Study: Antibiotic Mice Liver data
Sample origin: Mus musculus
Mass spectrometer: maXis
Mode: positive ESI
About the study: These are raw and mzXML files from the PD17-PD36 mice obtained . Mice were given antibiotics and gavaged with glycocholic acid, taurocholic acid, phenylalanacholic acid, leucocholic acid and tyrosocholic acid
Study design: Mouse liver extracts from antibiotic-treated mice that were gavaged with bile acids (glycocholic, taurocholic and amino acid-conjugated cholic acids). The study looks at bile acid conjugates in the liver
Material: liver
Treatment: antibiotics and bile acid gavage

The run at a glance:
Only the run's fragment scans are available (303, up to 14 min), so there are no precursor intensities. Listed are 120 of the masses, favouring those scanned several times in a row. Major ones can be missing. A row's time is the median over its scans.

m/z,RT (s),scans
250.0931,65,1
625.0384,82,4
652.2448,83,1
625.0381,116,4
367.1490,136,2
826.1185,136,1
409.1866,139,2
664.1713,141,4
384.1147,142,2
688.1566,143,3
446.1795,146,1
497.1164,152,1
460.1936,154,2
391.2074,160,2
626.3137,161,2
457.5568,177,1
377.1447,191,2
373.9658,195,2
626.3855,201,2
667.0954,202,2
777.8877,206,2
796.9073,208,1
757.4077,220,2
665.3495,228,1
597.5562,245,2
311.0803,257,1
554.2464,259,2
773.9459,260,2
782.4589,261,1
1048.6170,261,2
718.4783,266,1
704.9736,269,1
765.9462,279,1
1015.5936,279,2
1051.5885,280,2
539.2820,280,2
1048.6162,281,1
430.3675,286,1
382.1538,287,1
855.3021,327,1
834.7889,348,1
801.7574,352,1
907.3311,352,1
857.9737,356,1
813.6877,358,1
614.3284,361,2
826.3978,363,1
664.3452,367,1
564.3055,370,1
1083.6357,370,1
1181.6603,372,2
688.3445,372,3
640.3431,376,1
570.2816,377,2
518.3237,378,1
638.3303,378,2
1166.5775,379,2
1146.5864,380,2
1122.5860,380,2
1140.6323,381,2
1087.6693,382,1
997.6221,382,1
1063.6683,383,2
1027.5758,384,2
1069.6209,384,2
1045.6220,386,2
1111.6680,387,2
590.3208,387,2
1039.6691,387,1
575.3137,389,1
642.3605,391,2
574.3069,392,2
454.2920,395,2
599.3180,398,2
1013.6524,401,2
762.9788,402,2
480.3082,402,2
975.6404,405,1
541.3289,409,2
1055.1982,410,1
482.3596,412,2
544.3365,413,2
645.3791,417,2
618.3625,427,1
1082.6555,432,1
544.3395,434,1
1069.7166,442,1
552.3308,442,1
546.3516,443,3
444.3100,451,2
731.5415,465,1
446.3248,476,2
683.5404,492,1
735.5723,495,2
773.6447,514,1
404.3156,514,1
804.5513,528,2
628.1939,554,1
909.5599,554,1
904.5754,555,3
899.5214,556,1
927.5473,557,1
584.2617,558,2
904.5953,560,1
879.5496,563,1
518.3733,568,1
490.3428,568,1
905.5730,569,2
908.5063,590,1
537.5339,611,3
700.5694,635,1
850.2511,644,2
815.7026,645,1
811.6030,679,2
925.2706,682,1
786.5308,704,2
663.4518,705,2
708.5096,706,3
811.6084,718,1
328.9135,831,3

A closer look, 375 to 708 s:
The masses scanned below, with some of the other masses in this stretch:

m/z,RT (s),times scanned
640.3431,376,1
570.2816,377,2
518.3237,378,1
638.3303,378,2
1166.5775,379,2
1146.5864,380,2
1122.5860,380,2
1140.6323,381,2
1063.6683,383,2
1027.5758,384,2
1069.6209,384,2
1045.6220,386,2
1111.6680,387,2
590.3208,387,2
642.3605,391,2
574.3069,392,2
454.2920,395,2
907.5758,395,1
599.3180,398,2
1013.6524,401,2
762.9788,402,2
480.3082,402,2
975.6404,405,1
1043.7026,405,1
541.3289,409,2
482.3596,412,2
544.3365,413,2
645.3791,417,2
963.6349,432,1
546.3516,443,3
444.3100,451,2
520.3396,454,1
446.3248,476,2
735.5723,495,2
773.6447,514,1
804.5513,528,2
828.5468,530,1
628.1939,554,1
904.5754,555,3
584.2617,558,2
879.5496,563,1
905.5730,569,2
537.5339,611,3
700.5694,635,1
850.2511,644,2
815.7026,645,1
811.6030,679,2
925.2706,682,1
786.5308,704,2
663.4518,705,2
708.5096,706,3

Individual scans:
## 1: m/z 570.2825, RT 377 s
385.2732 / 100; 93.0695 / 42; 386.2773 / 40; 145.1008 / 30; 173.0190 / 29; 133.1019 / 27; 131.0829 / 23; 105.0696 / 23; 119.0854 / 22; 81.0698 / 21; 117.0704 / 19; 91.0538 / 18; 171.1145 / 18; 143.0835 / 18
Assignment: A weak lead: LPS 22:6, C28H44NO9P, [M+H]+. A better scan would help confirm this. Confidence 0.54.
Fragment ions:
  81.0698 C6H9+
  91.0538 C7H7+
  93.0695 C7H9+
  105.0696 C8H9+
  117.0704 C9H9+
  119.0854 C9H11+
  145.1008 C11H13+
  385.2732 C25H37O3+

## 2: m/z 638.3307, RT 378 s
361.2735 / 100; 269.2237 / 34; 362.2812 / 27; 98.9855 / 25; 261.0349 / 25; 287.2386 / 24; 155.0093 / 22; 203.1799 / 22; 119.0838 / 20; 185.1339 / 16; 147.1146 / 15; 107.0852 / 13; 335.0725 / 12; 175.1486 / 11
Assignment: Fragments with one fitting formula: 107.0852 C8H11+.

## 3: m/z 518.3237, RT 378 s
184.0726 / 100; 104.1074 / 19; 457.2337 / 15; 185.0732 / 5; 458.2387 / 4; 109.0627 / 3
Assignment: LPC 18:3, C26H48NO7P, [M+H]+; lysophosphatidylcholine by its class-specific fragments.
Fragment ions:
  104.1074 C5H14NO+

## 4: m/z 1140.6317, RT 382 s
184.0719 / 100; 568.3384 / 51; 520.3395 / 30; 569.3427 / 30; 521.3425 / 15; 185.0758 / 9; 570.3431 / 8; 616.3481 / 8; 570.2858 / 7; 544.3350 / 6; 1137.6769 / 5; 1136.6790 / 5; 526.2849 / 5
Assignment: Best ion formula, uncertain: C60H97NNaO14P2+. Another ion of the same compound would help confirm this. Some main peaks are unassigned, so the spectrum may be mixed.

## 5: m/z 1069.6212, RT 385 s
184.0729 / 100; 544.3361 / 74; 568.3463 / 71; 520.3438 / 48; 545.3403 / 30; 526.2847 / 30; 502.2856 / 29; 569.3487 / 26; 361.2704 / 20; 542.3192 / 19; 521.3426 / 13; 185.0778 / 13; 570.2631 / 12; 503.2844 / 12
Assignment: No annotation.

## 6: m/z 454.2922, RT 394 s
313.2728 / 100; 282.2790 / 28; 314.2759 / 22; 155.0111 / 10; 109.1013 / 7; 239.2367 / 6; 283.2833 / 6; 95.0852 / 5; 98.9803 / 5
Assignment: LPE 16:0, C21H44NO7P, [M+H]+; lysophosphatidylethanolamine by its class-specific fragments.
Fragment ions:
  95.0852 C7H11+
  109.1013 C8H13+
  239.2367 C16H31O+
  282.2790 C18H36NO+
  313.2728 C19H37O3+

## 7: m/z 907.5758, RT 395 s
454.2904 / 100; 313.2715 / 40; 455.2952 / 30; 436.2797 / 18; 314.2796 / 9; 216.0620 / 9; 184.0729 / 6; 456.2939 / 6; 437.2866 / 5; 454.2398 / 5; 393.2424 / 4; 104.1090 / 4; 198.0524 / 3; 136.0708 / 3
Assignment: Comes out with scan 6, and the two masses fit one molecule, C21H44NO7P, as [M+H]+ there and [2M+H]+ here. The ion is then C42H89N2O14P2+.
Fragment ions:
  216.0620 C5H15NO6P+
  313.2715 C19H37O3+
  436.2797 C21H43NO6P+
  454.2904 C21H45NO7P+

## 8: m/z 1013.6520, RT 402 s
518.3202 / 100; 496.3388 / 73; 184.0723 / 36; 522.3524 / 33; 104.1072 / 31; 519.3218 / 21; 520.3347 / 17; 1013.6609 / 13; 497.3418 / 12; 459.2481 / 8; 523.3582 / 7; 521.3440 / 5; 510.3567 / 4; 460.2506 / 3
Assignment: Ion formula C48H100N2NaO14P2+; adduct and structure open. Confidence 0.96. Class: Glycerophospholipids.
Fragment ions:
  104.1072 C5H14NO+
  518.3202 C24H50NNaO7P+
  1013.6609 C48H100N2NaO14P2+ precursor

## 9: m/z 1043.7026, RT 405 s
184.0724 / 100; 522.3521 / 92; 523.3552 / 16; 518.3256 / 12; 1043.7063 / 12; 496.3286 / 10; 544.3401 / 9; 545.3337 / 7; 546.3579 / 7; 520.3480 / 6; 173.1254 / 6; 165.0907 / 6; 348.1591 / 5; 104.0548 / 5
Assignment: Ion formula C52H105N2O14P2+; adduct and structure open. Confidence 0.90. Class: Glycerophospholipids.
Fragment ions:
  165.0907 C10H13O2+
  348.1591 C22H22NO3+
  518.3256 C33H44NO4+
  1043.7063 C52H105N2O14P2+ precursor

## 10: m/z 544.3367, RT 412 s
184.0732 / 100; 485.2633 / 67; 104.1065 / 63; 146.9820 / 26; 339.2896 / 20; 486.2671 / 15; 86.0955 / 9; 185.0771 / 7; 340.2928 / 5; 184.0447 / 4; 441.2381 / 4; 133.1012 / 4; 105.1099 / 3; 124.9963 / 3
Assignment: Ion formula C26H52NNaO7P+; adduct and structure open. Confidence 1.00. Class: Glycerophospholipids.
Fragment ions:
  86.0955 C5H12N+
  104.1065 C5H14NO+
  146.9820 C2H5NaO4P+
  339.2896 C21H39O3+
  441.2381 C21H39NaO6P+
  485.2633 C23H43NaO7P+ (loss of C3H9N)

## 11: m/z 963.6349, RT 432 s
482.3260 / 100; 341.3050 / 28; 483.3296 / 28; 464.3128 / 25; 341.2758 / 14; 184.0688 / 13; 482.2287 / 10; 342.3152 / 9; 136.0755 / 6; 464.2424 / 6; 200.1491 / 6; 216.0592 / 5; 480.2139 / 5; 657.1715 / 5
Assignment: Ion formula C46H97N2O14P2+; adduct and structure open. Confidence 0.95. Class: Glycerophospholipids.
Fragment ions:
  136.0755 C8H10NO+
  341.3050 C21H41O3+
  342.3152 C24H40N+
  464.2424 C28H34NO5+
  482.3260 C30H44NO4+

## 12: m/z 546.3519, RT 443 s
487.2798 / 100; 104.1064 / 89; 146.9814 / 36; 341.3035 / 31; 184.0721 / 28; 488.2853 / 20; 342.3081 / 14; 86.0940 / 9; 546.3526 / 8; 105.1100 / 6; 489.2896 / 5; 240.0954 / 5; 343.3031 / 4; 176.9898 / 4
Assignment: Lipid LPC 18:0 (C26H54NO7P, [M+Na]+), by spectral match. Class: lysophosphatidylcholine.
Fragment ions:
  104.1064 C5H14NO+
  146.9814 C2H5NaO4P+
  341.3035 C21H41O3+
  487.2798 C23H45NaO7P+ (loss of C3H9N)
  546.3526 C26H54NNaO7P+ precursor

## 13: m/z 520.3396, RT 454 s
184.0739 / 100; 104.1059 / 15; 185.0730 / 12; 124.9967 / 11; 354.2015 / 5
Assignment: Level 3: LPC 18:2 | C26H50NO7P | [M+H]+.
Fragment ions:
  104.1059 C5H14NO+
  354.2015 C15H33NO6P+

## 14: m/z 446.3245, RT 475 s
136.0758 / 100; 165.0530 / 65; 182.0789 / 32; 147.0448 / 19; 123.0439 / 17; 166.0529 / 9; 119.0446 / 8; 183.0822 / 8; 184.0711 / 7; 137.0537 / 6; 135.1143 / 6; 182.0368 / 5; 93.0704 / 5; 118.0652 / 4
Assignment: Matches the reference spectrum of FA 18:1 amide of tyrosine: C27H43NO4, ion [M+H]+. Belongs to N-acyl amide.
Fragment ions:
  93.0704 C7H9+
  123.0439 C7H7O2+
  136.0758 C8H10NO+

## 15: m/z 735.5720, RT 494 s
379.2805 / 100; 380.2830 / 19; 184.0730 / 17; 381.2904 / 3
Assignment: Ion formula C42H80NaO8+; adduct and structure open. Confidence 0.95. Class: Glycerolipids.
Fragment ions:
  379.2805 C21H40NaO4+

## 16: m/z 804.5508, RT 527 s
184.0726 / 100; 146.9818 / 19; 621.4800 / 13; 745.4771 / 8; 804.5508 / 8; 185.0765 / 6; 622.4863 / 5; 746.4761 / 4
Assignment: [M+H]+ of PC 38:7, C46H78NO8P. Confidence 0.94.
Fragment ions:
  745.4771 C43H70O8P+ (loss of C3H9N)
  804.5508 C46H79NO8P+ precursor

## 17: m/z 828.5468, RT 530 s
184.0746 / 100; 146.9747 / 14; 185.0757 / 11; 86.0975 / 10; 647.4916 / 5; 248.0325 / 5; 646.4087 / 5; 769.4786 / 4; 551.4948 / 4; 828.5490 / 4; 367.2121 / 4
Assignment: Likely formula C48H78NO8P ([M+H]+, ion C48H79NO8P+). Confidence 0.88. Class: Glycerophospholipids.
Fragment ions:
  769.4786 C45H70O8P+ (loss of C3H9N)
  828.5490 C48H79NO8P+ precursor

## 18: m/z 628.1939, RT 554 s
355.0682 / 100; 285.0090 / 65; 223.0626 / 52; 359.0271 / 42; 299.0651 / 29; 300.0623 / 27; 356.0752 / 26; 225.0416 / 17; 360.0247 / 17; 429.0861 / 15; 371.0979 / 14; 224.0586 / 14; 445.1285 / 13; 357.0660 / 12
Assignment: Likely siloxane background ion. Confidence 0.95.

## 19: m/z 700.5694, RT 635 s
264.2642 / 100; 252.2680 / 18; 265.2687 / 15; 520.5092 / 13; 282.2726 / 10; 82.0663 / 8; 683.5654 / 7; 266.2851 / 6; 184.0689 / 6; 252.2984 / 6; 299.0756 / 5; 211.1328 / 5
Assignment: Ion formula C40H78NO8+; adduct and structure open. A better scan would help confirm this. Some main peaks are unassigned, so the spectrum may be mixed.

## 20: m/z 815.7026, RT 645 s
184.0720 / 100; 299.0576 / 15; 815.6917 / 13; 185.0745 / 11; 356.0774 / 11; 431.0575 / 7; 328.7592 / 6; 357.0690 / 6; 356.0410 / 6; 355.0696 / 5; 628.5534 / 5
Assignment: Lipid: SM 42:1;O2 (C47H95N2O6P, [M+H]+).

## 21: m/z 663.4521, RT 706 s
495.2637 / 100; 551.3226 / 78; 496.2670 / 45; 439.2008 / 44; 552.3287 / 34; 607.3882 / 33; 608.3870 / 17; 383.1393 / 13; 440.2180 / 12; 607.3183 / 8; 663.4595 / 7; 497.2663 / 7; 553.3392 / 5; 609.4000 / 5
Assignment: Level 2: Tris(2,4-di-tert-butylphenyl)phosphate | C42H63O4P | [M+H]+ | CC(C)(C)c1ccc(OP(=O)(Oc2ccc(C(C)(C)C)cc2C(C)(C)C)Oc2ccc(C(C)(C)C)cc2C(C)(C)C)c(C(C)(C)C)c1. Belongs to Organic phosphoric acids and derivatives.
Fragment ions:
  383.1393 C22H24O4P+
  439.2008 C26H32O4P+
  495.2637 C30H40O4P+
  607.3882 C38H56O4P+ (loss of C4H8)
  663.4595 C42H64O4P+ precursor

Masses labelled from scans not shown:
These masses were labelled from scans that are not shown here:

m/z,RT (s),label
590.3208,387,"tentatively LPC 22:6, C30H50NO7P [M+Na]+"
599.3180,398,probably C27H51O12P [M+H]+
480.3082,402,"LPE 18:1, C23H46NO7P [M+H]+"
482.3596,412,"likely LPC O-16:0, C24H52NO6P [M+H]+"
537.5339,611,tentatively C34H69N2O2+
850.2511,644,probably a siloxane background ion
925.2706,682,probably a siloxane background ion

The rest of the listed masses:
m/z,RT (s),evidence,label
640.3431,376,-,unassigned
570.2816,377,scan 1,"tentatively LPS 22:6, C28H44NO9P [M+H]+"
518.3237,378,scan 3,"LPC 18:3, C26H48NO7P [M+H]+"
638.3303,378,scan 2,unassigned
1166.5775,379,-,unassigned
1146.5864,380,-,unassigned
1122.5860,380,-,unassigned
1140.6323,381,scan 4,tentatively C60H97NNaO14P2+ (the spectrum may be mixed)
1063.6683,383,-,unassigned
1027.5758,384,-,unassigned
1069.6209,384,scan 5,unassigned
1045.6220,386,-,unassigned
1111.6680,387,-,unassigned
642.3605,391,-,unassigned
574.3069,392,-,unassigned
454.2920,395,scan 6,"LPE 16:0, C21H44NO7P [M+H]+"
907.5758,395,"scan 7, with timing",probably [2M+H]+ of the molecule that gives 454.2920 (LPE 16:0)
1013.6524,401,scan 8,C48H100N2NaO14P2+
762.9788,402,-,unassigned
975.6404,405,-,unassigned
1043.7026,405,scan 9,C52H105N2O14P2+
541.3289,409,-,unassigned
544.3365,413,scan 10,C26H52NNaO7P+
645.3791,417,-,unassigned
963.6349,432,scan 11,C46H97N2O14P2+
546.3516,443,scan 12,"putatively LPC 18:0, C26H54NO7P [M+Na]+"
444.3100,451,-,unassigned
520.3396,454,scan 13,"LPC 18:2, C26H50NO7P [M+H]+"
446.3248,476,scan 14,"putatively FA 18:1 amide of tyrosine, C27H43NO4 [M+H]+"
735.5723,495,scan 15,C42H80NaO8+
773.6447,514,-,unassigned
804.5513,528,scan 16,"PC 38:7, C46H78NO8P [M+H]+"
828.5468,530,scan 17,probably C48H78NO8P [M+H]+
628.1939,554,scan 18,probably a siloxane background ion
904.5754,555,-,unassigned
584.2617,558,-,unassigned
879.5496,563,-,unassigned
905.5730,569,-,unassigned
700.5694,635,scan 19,probably C40H78NO8+ (the spectrum may be mixed)
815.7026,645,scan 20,"SM 42:1;O2, C47H95N2O6P [M+H]+"
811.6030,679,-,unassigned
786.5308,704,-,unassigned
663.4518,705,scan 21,"putatively Tris(2,4-di-tert-butylphenyl)phosphate, C42H63O4P [M+H]+, usually a lab contaminant"
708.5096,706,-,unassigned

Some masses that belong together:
- At 395 s, 2 masses probably come from one molecule, LPE 16:0 (C21H44NO7P): 454.2920 [M+H]+ and 907.5758 [2M+H]+.